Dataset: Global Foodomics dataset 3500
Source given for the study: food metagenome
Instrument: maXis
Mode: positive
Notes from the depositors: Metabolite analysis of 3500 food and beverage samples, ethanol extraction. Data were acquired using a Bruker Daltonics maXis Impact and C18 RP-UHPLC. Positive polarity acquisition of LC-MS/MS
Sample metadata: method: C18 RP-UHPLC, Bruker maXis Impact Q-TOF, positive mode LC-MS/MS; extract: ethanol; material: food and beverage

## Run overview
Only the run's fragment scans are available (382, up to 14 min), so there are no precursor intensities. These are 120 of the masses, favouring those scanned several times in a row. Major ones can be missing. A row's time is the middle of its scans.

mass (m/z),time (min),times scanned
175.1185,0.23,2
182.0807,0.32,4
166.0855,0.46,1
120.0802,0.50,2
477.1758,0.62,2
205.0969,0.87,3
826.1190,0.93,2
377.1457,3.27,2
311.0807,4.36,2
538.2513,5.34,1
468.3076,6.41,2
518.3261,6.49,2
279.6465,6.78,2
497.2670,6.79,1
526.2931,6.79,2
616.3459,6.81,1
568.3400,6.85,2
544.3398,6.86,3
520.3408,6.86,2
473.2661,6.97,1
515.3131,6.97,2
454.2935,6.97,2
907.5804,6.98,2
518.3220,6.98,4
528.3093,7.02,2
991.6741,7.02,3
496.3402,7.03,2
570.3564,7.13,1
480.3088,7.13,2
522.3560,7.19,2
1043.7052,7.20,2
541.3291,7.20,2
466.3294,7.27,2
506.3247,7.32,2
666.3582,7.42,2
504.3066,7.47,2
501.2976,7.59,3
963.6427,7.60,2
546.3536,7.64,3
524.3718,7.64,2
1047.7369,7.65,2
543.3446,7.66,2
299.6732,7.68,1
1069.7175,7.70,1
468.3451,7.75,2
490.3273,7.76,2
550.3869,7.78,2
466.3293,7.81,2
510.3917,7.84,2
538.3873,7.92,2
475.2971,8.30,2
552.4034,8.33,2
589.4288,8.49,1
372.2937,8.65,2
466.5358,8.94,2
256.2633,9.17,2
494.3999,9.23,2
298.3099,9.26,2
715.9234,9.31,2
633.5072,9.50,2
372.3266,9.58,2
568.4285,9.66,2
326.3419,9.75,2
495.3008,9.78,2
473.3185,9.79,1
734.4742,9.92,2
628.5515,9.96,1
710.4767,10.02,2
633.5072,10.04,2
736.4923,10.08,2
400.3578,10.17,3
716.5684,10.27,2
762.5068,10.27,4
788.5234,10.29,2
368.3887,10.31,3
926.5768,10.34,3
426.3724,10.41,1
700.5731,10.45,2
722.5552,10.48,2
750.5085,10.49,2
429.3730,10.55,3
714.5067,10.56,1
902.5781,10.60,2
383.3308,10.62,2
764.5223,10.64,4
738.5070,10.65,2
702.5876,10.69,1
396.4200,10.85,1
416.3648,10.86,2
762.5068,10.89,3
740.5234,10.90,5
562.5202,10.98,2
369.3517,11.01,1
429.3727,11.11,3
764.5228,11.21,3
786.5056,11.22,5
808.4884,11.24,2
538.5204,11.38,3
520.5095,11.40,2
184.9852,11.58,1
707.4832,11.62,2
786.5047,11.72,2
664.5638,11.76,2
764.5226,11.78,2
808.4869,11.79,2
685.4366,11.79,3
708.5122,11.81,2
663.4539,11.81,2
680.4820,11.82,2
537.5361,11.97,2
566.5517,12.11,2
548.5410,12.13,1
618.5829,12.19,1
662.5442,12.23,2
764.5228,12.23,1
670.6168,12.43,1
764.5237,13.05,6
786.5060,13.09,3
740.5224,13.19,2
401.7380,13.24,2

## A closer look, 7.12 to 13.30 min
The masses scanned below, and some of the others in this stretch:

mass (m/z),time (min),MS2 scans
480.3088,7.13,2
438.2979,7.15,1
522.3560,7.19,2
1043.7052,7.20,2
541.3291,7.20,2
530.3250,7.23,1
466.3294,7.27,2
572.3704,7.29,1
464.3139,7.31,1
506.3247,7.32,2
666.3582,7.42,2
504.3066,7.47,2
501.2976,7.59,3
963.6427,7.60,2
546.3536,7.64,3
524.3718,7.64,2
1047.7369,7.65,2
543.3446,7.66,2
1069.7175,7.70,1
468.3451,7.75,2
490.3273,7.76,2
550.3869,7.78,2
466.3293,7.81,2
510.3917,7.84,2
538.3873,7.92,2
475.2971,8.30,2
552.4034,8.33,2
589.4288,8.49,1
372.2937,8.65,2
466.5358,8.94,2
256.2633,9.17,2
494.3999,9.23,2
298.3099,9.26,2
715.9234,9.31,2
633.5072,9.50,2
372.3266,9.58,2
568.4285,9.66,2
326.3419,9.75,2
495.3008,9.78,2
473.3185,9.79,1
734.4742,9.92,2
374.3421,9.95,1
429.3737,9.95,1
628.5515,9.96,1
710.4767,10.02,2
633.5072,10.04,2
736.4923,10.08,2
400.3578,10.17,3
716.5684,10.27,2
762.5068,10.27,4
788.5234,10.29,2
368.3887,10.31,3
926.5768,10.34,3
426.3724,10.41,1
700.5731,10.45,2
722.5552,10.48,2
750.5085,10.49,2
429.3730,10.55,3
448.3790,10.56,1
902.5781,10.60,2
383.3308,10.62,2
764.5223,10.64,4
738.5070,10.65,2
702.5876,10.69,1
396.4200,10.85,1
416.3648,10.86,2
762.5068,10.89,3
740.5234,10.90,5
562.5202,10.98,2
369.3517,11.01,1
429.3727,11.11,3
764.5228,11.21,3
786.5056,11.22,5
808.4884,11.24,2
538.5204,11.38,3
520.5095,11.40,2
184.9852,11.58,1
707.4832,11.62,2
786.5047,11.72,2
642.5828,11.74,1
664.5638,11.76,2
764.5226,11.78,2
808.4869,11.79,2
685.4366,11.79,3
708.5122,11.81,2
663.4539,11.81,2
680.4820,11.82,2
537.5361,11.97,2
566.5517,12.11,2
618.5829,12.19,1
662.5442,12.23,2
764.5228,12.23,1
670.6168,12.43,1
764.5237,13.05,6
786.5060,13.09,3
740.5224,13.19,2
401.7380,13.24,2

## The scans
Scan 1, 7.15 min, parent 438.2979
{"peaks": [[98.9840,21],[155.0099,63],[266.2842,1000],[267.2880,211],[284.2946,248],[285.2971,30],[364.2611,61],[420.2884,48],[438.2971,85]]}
LPE O-16:1, C21H44NO6P, [M+H]+ (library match).
Peak formulas, by exact mass: 438.2971 = C21H45NO6P+ (precursor); 364.2611 = C18H39NO4P+; 284.2946 = C18H38NO+; 266.2842 = C18H36N+; 155.0099 = C3H8O5P+; 98.9840 = H4O4P+

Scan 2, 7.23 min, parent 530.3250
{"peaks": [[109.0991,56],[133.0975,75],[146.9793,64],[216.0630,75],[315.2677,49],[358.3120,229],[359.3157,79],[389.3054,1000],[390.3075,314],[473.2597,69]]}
Composition C27H49NO7P+; not identified further. Likely class: Glycerophospholipids.
Peak formulas, by exact mass: 389.3054 = C25H41O3+; 315.2677 = C22H35O+; 216.0630 = C5H15NO6P+

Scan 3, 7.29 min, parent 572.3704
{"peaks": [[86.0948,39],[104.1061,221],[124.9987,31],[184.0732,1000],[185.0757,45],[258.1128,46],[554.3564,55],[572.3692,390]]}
LPC 22:4, C30H54NO7P, [M+H]+; lysophosphatidylcholine by its class-specific fragments.
Peak formulas, by exact mass: 572.3692 = C30H55NO7P+ (precursor); 554.3564 = C30H53NO6P+; 258.1128 = C15H16NO3+; 184.0732 = C5H15NO4P+; 104.1061 = C5H14NO+

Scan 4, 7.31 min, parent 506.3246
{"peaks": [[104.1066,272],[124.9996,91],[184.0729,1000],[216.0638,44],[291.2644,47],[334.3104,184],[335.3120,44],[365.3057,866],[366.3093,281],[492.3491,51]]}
Composition C25H49NO7P+; not identified further.
Peak formulas, by exact mass: 365.3057 = C23H41O3+; 334.3104 = C22H40NO+; 216.0638 = C12H10NO3+; 184.0729 = C5H15NO4P+; 124.9996 = C2H6O4P+; 104.1066 = C5H14NO+

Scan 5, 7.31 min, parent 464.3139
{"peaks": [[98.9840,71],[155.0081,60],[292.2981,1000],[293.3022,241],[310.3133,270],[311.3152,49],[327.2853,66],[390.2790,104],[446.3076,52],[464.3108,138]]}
[M+H]+ of LPE O-18:2, C23H46NO6P; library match, given at the level the spectrum supports.
Peak formulas, by exact mass: 464.3108 = C23H47NO6P+ (precursor); 292.2981 = C20H38N+

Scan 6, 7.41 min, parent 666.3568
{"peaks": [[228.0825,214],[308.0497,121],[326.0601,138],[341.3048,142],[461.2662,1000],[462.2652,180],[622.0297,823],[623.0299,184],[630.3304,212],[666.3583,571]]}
Ion C29H58NNaO12P+, likely [M+Na]+ of C29H58NO12P; structure open.
Chance of each structure for C29H58NO12P [M+Na]+: CCCCCCCCCCCCCCCCCC(=O)OCC(O)COP(=O)(O)OCCNCC1(O)OCC(O)C(O)C1O 43%; CCCCCCCCCCCCCCCCCC(=O)OC(CO)COP(=O)(O)OCCNCC1(O)OCC(O)C(O)C1O 9%; none of these 48%
Peak formulas, by exact mass: 666.3583 = C29H58NNaO12P+ (precursor); 462.2652 = C20H41NNaO9+; 461.2662 = C23H42O7P+; 341.3048 = C21H41O3+; 228.0825 = C8H15NNaO5+

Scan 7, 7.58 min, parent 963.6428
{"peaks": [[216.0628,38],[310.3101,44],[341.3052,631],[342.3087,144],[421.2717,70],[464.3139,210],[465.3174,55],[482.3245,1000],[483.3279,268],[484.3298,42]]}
Composition C46H97N2O14P2+; not identified further.
Peak formulas, by exact mass: 310.3101 = C20H40NO+

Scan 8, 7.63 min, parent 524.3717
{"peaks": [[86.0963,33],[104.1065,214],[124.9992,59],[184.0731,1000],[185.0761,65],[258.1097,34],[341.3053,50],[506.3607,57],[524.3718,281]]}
[M+H]+ of LPC 18:0, C26H54NO7P (rule-based lipid annotation).
Peak formulas, by exact mass: 524.3718 = C26H55NO7P+ (precursor); 506.3607 = C26H53NO6P+; 341.3053 = C21H41O3+; 184.0731 = C5H15NO4P+; 124.9992 = C2H6O4P+; 104.1065 = C5H14NO+

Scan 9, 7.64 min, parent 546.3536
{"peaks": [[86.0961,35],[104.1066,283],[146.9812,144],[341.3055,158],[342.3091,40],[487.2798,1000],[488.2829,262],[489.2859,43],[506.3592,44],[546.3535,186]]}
Elutes with scan 8, and the two masses fit one molecule, C26H54NO7P, as [M+H]+ there and [M+Na]+ here. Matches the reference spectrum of LPC 18:0: C26H54NO7P, ion [M+Na]+.
Peak formulas, by exact mass: 487.2798 = C23H45NaO7P+; 341.3055 = C21H41O3+; 146.9812 = C2H5NaO4P+; 104.1066 = C5H14NO+; 86.0961 = C5H12N+

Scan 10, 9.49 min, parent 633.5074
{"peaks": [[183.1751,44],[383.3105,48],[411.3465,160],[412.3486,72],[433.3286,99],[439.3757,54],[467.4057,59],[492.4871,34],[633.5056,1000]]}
Ion C37H70NaO6+, likely [M+Na]+ of C37H70O6; structure open.
Peak formulas, by exact mass: 633.5056 = C37H70NaO6+ (precursor); 433.3286 = C25H46NaO4+; 411.3465 = C25H47O4+; 383.3105 = C21H44NaO4+

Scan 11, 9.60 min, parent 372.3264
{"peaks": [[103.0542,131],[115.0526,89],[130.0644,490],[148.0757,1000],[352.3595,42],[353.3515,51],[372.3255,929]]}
Ion C25H42NO+, likely [M+H]+ of C25H41NO; structure open.
Chance of each structure for C25H41NO [M+H]+: N-hexadecyl-3-phenylprop-2-enamide, CCCCCCCCCCCCCCCCNC(=O)C=Cc1ccccc1 21%; CCCCCCCCCCCCCCCC[N+]([O-])=CC=Cc1ccccc1 (in silico) 15%; none of these 64%
Peak formulas, by exact mass: 372.3255 = C25H42NO+ (precursor); 148.0757 = C9H10NO+; 130.0644 = C9H8N+; 103.0542 = C8H7+

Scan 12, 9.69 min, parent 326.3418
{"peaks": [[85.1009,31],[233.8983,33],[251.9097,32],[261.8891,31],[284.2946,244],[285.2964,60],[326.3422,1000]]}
Composition C21H44NO+; not identified further.
Chance of each structure for C21H43NO [M+H]+: N-propan-2-yloctadecanamide, CCCCCCCCCCCCCCCCCC(=O)NC(C)C 11%; 16-methyl-N-propan-2-ylheptadecanamide, CC(C)CCCCCCCCCCCCCCC(=O)NC(C)C 10%; propan-2-yl octadecanimidate, CCCCCCCCCCCCCCCCCC(=N)OC(C)C 3%; none of these 76%
Peak formulas, by exact mass: 326.3422 = C21H44NO+ (precursor); 284.2946 = C18H38NO+; 85.1009 = C6H13+

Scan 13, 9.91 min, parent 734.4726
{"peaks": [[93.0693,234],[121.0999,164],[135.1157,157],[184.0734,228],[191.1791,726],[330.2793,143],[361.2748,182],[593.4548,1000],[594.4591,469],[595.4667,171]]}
Composition C41H69NO8P+; not identified further. Likely class: Glycerophospholipids.
Peak formulas, by exact mass: 593.4548 = C39H61O4+; 361.2748 = C26H35N+•; 330.2793 = C22H36NO+; 191.1791 = C14H23+; 184.0734 = C5H15NO4P+; 135.1157 = C10H15+; 121.0999 = C9H13+; 93.0693 = C7H9+

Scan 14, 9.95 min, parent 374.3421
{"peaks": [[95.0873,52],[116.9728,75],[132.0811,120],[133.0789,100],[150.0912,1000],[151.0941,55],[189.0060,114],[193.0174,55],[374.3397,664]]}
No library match. Formula candidates: C25H44NO+, score 0.75. If right, neutral C25H43NO, [M+H]+. Assuming C25H44NO+: peaks explained: 150.0912 C9H12NO+, 132.0811 C9H10N+.

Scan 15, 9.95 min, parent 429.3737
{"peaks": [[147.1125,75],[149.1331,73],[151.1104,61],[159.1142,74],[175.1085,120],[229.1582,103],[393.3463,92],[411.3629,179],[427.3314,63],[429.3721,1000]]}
Tentative composition C29H49O2+.

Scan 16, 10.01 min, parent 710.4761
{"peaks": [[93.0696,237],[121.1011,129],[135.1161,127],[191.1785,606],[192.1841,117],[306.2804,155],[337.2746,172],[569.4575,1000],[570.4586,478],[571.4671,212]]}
Composition C39H69NO8P+; not identified further.
Peak formulas, by exact mass: 571.4671 = C37H63O4+; 337.2746 = C24H35N+•; 191.1785 = C14H23+; 135.1161 = C10H15+; 121.1011 = C9H13+; 93.0696 = C7H9+

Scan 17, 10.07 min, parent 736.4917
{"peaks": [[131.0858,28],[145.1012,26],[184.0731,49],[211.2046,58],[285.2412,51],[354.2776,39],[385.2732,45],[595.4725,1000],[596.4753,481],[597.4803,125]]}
PE 36:6, C41H70NO8P, [M+H]+; phosphatidylethanolamine by its class-specific fragments.
Peak formulas, by exact mass: 595.4725 = C39H63O4+; 385.2732 = C25H37O3+; 285.2412 = C17H33O3+; 211.2046 = C14H27O+

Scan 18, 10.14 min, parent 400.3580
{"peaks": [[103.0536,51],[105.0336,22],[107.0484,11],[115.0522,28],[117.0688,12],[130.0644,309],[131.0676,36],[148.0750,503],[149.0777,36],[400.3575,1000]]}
Formula only (level 4): C27H45NO, [M+H]+.
Peak formulas, by exact mass: 400.3575 = C27H46NO+ (precursor); 148.0750 = C9H10NO+; 130.0644 = C9H8N+; 105.0336 = C7H5O+; 103.0536 = C8H7+

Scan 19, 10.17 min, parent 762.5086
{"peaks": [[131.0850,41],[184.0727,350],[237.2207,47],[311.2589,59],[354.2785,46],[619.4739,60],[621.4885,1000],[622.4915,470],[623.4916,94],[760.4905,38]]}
Composition C43H73NO8P+; not identified further.
Peak formulas, by exact mass: 621.4885 = C41H65O4+; 354.2785 = C24H36NO+; 237.2207 = C16H29O+; 184.0727 = C5H15NO4P+; 131.0850 = C10H11+

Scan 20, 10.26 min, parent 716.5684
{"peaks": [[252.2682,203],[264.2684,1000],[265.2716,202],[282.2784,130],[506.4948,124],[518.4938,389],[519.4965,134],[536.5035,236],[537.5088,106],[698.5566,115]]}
Ion C40H78NO9+, likely [M+H]+ of C40H77NO9; structure open. Likely class: Sphingolipids.
Peak formulas, by exact mass: 698.5566 = C40H76NO8+; 536.5035 = C34H66NO3+; 518.4938 = C34H64NO2+; 282.2784 = C18H36NO+; 264.2684 = C18H34N+; 252.2682 = C17H34N+

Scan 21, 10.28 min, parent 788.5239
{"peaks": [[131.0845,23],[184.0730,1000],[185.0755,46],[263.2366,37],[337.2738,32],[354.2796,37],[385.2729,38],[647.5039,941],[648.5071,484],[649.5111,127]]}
Composition C45H75NO8P+; not identified further.
Peak formulas, by exact mass: 648.5071 = C39H71NO4P+; 647.5039 = C43H67O4+; 184.0730 = C5H15NO4P+

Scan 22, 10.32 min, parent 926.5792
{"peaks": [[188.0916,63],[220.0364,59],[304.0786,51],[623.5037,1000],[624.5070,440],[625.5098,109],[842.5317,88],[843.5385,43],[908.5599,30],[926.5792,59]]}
Composition C49H85NO13P+; not identified further.
Peak formulas, by exact mass: 926.5792 = C49H85NO13P+ (precursor); 842.5317 = C48H77NO9P+; 304.0786 = C8H19NO9P+; 220.0364 = C7H11NO5P+; 188.0916 = C8H14NO4+

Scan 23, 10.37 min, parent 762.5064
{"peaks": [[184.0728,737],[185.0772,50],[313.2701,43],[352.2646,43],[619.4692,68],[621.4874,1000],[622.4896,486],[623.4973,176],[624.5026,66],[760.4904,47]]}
Composition C43H73NO8P+; not identified further.
Peak formulas, by exact mass: 621.4874 = C41H65O4+; 184.0728 = C5H15NO4P+

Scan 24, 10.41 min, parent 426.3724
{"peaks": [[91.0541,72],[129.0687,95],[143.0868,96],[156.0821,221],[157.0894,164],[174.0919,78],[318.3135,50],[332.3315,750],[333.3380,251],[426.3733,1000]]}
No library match. Formula candidates: C29H48NO+, score 0.91. If right, neutral C29H47NO, [M+H]+. Assuming C29H48NO+: fragments: 332.3315 C23H42N+, 318.3135 C22H40N+, 129.0687 C10H9+, 91.0541 C7H7+.

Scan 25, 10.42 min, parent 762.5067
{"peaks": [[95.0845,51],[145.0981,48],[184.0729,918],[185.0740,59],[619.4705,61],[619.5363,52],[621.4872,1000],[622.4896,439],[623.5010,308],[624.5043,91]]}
Composition C43H73NO8P+; not identified further.
Peak formulas, by exact mass: 623.5010 = C41H67O4+; 621.4872 = C41H65O4+; 184.0729 = C5H15NO4P+; 95.0845 = C7H11+

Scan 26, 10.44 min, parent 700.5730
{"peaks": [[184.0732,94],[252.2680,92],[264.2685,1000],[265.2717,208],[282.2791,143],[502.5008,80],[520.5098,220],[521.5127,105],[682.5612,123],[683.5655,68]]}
HexCer 18:1;O2/16:0, C40H77NO8, [M+H]+; hexosylceramide by its class-specific fragments. Double-bond positions are not determined.
Peak formulas, by exact mass: 682.5612 = C40H76NO7+; 282.2791 = C18H36NO+; 264.2685 = C18H34N+; 252.2680 = C17H34N+

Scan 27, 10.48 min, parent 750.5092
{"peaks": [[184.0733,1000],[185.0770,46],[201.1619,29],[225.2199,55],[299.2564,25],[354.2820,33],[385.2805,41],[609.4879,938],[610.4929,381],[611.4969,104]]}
Composition C42H73NO8P+; not identified further.
Peak formulas, by exact mass: 609.4879 = C40H65O4+; 225.2199 = C15H29O+; 184.0733 = C5H15NO4P+

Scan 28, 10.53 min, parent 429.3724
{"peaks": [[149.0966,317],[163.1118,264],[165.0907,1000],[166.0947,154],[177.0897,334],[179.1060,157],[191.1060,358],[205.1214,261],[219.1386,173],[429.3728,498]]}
Composition C29H49O2+; not identified further.
Peak formulas, by exact mass: 429.3728 = C29H49O2+ (precursor); 205.1214 = C13H17O2+; 191.1060 = C12H15O2+; 179.1060 = C11H15O2+; 177.0897 = C11H13O2+; 165.0907 = C10H13O2+; 163.1118 = C11H15O+

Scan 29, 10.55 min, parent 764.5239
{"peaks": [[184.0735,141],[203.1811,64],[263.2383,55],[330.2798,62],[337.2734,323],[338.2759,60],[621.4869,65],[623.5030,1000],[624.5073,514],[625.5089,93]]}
Composition C43H75NO8P+; not identified further.
Peak formulas, by exact mass: 624.5073 = C37H71NO4P+; 623.5030 = C41H67O4+; 621.4869 = C41H65O4+; 337.2734 = C21H37O3+; 184.0735 = C5H15NO4P+

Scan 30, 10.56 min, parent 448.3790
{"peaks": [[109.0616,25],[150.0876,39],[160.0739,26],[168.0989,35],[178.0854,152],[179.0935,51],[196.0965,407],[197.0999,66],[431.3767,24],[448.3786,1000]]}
Tentative composition C28H50NO3+. Another ion of the same compound would help confirm this.
Peak formulas, by exact mass: 448.3786 = C28H50NO3+ (precursor); 196.0965 = C10H14NO3+; 179.0935 = C10H13NO2+•; 178.0854 = C10H12NO2+

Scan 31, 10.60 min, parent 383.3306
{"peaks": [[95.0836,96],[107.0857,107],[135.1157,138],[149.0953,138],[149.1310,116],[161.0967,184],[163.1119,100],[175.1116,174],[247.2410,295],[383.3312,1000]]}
Ion C27H43O+, likely [M+H]+ of C27H42O; structure open. A better scan would help confirm this.
Chance of each structure for C27H42O [M+H]+: 3,5-cholestadien-7-one, CC(C)CCCC(C)C1CCC2C3C(=O)C=C4C=CCCC4(C)C3CCC12C 18%; CC(C)CCCC(C)C1CCC2C3=CC=C4CC(=O)CCC4(C)C3CCC21C 16%; none of these 66%
Peak formulas, by exact mass: 383.3312 = C27H43O+ (precursor); 247.2410 = C18H31+; 175.1116 = C12H15O+; 163.1119 = C11H15O+; 149.1310 = C11H17+; 149.0953 = C10H13O+; 135.1157 = C10H15+; 107.0857 = C8H11+

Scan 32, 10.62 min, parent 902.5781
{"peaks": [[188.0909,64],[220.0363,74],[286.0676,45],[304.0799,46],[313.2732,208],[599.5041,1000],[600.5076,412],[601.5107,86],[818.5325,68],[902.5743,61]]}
Ion C47H85NO13P+, likely [M+H]+ of C47H84NO13P; structure open.
Chance of each structure for C47H84NO13P [M+H]+: CCCCCC=CCC=CCCCCCCCC(=O)OCC(COP(=O)(O)OCCNCC1(O)OCC(O)C(O)C1O)OC(=O)CCCCCCCC=CCC=CCCCCC (in silico) 22%; none of these 78%
Peak formulas, by exact mass: 902.5743 = C47H85NO13P+ (precursor); 818.5325 = C46H77NO9P+; 599.5041 = C39H67O4+; 313.2732 = C19H37O3+; 304.0799 = C15H14NO6+; 286.0676 = C8H17NO8P+; 220.0363 = C7H11NO5P+; 188.0909 = C8H14NO4+

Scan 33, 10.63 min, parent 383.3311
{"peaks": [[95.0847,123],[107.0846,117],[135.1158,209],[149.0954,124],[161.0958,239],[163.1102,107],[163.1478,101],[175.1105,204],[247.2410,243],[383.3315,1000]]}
Level 2: C27H42O | [M+H]+ | CC(C)CCCC(C)C1CCC2C3=CC=C4CC(=O)CCC4(C)C3CCC21C.
Peak formulas, by exact mass: 383.3315 = C27H43O+ (precursor); 247.2410 = C18H31+; 175.1105 = C12H15O+; 163.1478 = C12H19+; 163.1102 = C11H15O+; 161.0958 = C11H13O+; 149.0954 = C10H13O+; 135.1158 = C10H15+; 107.0846 = C8H11+; 95.0847 = C7H11+

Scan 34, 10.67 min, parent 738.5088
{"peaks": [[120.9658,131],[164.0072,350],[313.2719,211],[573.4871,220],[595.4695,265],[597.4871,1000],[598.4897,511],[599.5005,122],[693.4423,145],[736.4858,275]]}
Composition C41H73NO8P+; not identified further.
Peak formulas, by exact mass: 599.5005 = C39H67O4+; 597.4871 = C39H65O4+; 573.4871 = C37H65O4+; 313.2719 = C19H37O3+

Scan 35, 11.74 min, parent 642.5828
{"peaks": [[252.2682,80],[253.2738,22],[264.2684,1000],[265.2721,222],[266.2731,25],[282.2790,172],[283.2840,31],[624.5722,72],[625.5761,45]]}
A weak lead: Cer 42:5;O2, C42H75NO3, [M+H]+.
Peak formulas, by exact mass: 624.5722 = C42H74NO2+; 282.2790 = C18H36NO+; 264.2684 = C18H34N+; 252.2682 = C17H34N+

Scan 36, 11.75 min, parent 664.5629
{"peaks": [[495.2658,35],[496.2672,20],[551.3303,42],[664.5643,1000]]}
Comes out with scan 35, and the two masses fit one molecule, C42H75NO3, as [M+H]+ there and [M+Na]+ here. That would make the ion C42H75NNaO3+.

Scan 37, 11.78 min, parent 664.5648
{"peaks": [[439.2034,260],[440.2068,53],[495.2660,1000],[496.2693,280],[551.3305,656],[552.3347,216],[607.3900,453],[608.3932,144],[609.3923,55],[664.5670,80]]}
Elutes with scan 35, and the two masses fit one molecule, C42H75NO3, as [M+H]+ there and [M+Na]+ here. So this ion is probably C42H75NNaO3+.

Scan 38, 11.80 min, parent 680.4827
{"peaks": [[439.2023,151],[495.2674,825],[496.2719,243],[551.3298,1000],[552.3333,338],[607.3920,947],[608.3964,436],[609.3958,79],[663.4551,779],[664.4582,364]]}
Tentative composition C42H67NO4P+.

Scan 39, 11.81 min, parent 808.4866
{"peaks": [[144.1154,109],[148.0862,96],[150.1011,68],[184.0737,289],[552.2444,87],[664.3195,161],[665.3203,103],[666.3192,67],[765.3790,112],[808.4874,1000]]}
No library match. Formula: undetermined. Fragments with one fitting formula: 148.0862 C8H10N3+.

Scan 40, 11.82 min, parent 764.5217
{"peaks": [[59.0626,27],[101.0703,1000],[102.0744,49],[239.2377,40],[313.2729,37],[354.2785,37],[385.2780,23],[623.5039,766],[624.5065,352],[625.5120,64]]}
phosphatidylethanolamine; PE 38:6; C43H74NO8P; [M+H]+.
Peak formulas, by exact mass: 623.5039 = C41H67O4+

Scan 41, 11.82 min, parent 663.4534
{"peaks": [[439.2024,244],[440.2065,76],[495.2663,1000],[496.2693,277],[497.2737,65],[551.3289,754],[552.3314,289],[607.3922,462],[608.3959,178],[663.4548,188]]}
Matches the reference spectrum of Tris(2,4-di-tert-butylphenyl)phosphate. Formula C42H63O4P, ion [M+H]+, structure CC(C)(C)c1ccc(OP(=O)(Oc2ccc(C(C)(C)C)cc2C(C)(C)C)Oc2ccc(C(C)(C)C)cc2C(C)(C)C)c(C(C)(C)C)c1.
Peak formulas, by exact mass: 663.4548 = C42H64O4P+ (precursor); 551.3289 = C34H48O4P+; 495.2663 = C30H40O4P+; 439.2024 = C26H32O4P+

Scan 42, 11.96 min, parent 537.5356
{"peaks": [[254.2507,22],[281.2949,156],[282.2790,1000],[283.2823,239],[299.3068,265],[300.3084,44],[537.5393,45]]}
Tentatively N-[2-(hexadecanoylamino)ethyl]hexadecanamide, CCCCCCCCCCCCCCCC(=O)NCCNC(=O)CCCCCCCCCCCCCCC or a related isomer (C34H68N2O2, [M+H]+). A better scan would help confirm this.
Peak formulas, by exact mass: 537.5393 = C34H69N2O2+ (precursor); 282.2790 = C18H36NO+; 281.2949 = C18H37N2+

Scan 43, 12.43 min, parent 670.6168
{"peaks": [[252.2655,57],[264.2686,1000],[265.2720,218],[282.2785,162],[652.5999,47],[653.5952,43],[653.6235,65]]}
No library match. Formula candidates: C44H80NO3+, score 0.34.

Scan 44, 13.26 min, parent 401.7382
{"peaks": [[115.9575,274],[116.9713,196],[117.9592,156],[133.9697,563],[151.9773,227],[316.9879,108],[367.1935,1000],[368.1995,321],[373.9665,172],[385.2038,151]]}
Likely inorganic or metal-containing ion.

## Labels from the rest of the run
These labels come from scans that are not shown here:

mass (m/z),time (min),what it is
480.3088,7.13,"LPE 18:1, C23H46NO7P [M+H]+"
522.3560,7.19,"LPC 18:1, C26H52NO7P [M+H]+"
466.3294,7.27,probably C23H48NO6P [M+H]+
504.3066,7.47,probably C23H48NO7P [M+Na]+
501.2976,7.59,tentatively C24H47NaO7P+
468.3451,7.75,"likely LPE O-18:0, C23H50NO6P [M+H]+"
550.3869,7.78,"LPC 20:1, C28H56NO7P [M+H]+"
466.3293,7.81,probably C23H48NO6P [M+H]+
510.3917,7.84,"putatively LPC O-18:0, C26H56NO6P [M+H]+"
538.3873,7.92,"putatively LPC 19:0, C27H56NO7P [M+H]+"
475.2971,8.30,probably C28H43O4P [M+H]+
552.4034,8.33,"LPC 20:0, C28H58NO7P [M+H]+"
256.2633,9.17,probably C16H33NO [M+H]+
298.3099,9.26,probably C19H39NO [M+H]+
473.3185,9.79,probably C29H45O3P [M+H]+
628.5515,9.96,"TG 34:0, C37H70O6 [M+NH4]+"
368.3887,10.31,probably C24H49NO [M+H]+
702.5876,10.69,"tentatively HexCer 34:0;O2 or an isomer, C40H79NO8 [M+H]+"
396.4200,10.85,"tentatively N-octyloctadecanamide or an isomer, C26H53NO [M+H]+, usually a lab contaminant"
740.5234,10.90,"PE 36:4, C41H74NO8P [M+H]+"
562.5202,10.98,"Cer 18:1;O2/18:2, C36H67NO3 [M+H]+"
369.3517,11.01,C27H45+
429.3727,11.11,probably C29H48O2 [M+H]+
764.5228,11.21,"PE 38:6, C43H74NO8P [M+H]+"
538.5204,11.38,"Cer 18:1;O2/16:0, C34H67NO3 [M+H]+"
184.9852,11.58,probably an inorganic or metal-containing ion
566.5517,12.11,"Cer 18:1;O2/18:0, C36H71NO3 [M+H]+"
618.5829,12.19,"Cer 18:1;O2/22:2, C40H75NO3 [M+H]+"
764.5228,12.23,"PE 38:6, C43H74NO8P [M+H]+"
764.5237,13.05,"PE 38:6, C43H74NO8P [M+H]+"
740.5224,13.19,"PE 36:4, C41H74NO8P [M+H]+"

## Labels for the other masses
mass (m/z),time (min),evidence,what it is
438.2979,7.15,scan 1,"putatively LPE O-16:1, C21H44NO6P [M+H]+"
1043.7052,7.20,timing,probably [2M+H]+ of the molecule that gives 522.3560 (LPC 18:1)
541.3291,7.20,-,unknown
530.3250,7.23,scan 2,C27H49NO7P+
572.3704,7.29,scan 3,"LPC 22:4, C30H54NO7P [M+H]+"
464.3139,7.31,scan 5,"putatively LPE O-18:2, C23H46NO6P [M+H]+"
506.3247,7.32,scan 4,C25H49NO7P+
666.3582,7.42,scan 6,probably C29H58NO12P [M+Na]+
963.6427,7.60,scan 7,C46H97N2O14P2+
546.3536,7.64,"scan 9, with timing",probably [M+Na]+ of the molecule that gives 524.3718 (LPC 18:0)
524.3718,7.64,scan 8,"LPC 18:0, C26H54NO7P [M+H]+"
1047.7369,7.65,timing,probably [2M+H]+ of the molecule that gives 524.3718 (LPC 18:0)
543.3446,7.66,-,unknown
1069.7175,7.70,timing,probably [2M+Na]+ of the molecule that gives 524.3718 (LPC 18:0)
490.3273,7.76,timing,probably [M+Na]+ of the molecule that gives 468.3451 (likely LPE O-18:0)
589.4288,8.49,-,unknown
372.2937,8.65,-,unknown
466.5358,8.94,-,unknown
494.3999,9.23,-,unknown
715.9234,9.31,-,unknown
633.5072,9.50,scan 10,probably C37H70O6 [M+Na]+
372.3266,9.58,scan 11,probably C25H41NO [M+H]+
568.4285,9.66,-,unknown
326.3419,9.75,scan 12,C21H44NO+
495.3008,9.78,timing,probably [M+Na]+ of the molecule that gives 473.3185 (C29H45O3P)
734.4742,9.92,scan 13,C41H69NO8P+
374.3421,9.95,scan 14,unknown
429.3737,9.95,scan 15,tentatively C29H49O2+
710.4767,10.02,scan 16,C39H69NO8P+
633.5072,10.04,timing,probably [M+Na]+ of the molecule that gives 628.5515 (TG 34:0)
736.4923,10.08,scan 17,"PE 36:6, C41H70NO8P [M+H]+"
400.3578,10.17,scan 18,probably C27H45NO [M+H]+
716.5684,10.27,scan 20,probably C40H77NO9 [M+H]+
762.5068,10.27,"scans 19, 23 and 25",C43H73NO8P+
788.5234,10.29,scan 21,C45H75NO8P+
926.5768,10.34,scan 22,C49H85NO13P+
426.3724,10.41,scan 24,unknown
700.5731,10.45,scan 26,"HexCer 18:1;O2/16:0, C40H77NO8 [M+H]+"
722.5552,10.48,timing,probably [M+Na]+ of the molecule that gives 700.5731 (HexCer 18:1;O2/16:0)
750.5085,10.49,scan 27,C42H73NO8P+
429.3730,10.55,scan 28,C29H49O2+
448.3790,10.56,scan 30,tentatively C28H50NO3+
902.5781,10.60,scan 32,probably C47H84NO13P [M+H]+
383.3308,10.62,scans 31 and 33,"putatively CC(C)CCCC(C)C1CCC2C3=CC=C4CC(=O)CCC4(C)C3CCC21C, C27H42O [M+H]+"
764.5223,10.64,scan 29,C43H75NO8P+
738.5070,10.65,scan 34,C41H73NO8P+
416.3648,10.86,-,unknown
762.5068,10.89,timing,probably [M+Na]+ of the molecule that gives 740.5234 (PE 36:4)
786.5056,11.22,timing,probably [M+Na]+ of the molecule that gives 764.5228 (PE 38:6)
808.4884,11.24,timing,probably [M+2Na-H]+ of the molecule that gives 764.5228 (PE 38:6)
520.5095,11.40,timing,probably [M+H-H2O]+ of the molecule that gives 538.5204 (Cer 18:1;O2/16:0)
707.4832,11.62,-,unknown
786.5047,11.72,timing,probably [M+Na]+ of the molecule that gives 764.5226 (PE 38:6)
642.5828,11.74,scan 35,"tentatively Cer 42:5;O2, C42H75NO3 [M+H]+"
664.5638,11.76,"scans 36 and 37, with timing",probably [M+Na]+ of the molecule that gives 642.5828 (tentatively Cer 42:5;O2)
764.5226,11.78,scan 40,"PE 38:6, C43H74NO8P [M+H]+"
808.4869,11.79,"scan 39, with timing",probably [M+2Na-H]+ of the molecule that gives 764.5226 (PE 38:6)
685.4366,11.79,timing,"probably [M+Na]+ of the molecule that gives 663.4539 (putatively Tris(2,4-di-tert-butylphenyl)phosphate), usually a lab contaminant"
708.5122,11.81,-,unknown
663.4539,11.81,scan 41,"putatively Tris(2,4-di-tert-butylphenyl)phosphate, C42H63O4P [M+H]+, usually a lab contaminant"
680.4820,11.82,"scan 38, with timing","probably [M+NH4]+ of the molecule that gives 663.4539 (putatively Tris(2,4-di-tert-butylphenyl)phosphate), usually a lab contaminant"
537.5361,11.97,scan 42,"tentatively N-[2-(hexadecanoylamino)ethyl]hexadecanamide or an isomer, C34H68N2O2 [M+H]+, usually a lab contaminant"
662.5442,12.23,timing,probably [M+2Na-H]+ of the molecule that gives 618.5829 (Cer 18:1;O2/22:2)
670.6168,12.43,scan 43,unknown
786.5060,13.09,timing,probably [M+Na]+ of the molecule that gives 764.5237 (PE 38:6)
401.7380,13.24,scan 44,probably an inorganic or metal-containing ion

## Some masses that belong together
- At 7.19 min, 2 masses probably come from one molecule, LPC 18:1 (C26H52NO7P): 522.3560 [M+H]+ and 1043.7052 [2M+H]+.
- At 7.64 min, 4 masses probably come from one molecule, LPC 18:0 (C26H54NO7P): 524.3718 [M+H]+, 546.3536 [M+Na]+, 1047.7369 [2M+H]+ and 1069.7175 [2M+Na]+.
- At 7.75 min, 2 masses probably come from one molecule, likely LPE O-18:0 (C23H50NO6P): 468.3451 [M+H]+ and 490.3273 [M+Na]+.
- At 9.79 min, 2 masses probably come from one molecule, C29H45O3P: 473.3185 [M+H]+ and 495.3008 [M+Na]+.
- At 9.96 min, 2 masses probably come from one molecule, TG 34:0 (C37H70O6): 628.5515 [M+NH4]+ and 633.5072 [M+Na]+.
- At 10.45 min, 2 masses probably come from one molecule, HexCer 18:1;O2/16:0 (C40H77NO8): 700.5731 [M+H]+ and 722.5552 [M+Na]+.
- At 10.90 min, 2 masses probably come from one molecule, PE 36:4 (C41H74NO8P): 740.5234 [M+H]+ and 762.5068 [M+Na]+.
- At 11.21 min, 3 masses probably come from one molecule, PE 38:6 (C43H74NO8P): 764.5228 [M+H]+, 786.5056 [M+Na]+ and 808.4884 [M+2Na-H]+.
- At 11.38 min, 2 masses probably come from one molecule, Cer 18:1;O2/16:0 (C34H67NO3): 538.5204 [M+H]+ and 520.5095 [M+H-H2O]+.
- At 11.74 min, 2 masses probably come from one molecule, tentatively Cer 42:5;O2 (C42H75NO3): 642.5828 [M+H]+ and 664.5638 [M+Na]+.
- At 11.78 min, 3 masses probably come from one molecule, PE 38:6 (C43H74NO8P): 764.5226 [M+H]+, 786.5047 [M+Na]+ and 808.4869 [M+2Na-H]+.
- At 11.81 min, 3 masses probably come from one molecule, putatively Tris(2,4-di-tert-butylphenyl)phosphate (C42H63O4P), usually a lab contaminant: 663.4539 [M+H]+, 685.4366 [M+Na]+ and 680.4820 [M+NH4]+.
- At 12.19 min, 2 masses probably come from one molecule, Cer 18:1;O2/22:2 (C40H75NO3): 618.5829 [M+H]+ and 662.5442 [M+2Na-H]+.
- At 13.05 min, 2 masses probably come from one molecule, PE 38:6 (C43H74NO8P): 764.5237 [M+H]+ and 786.5060 [M+Na]+.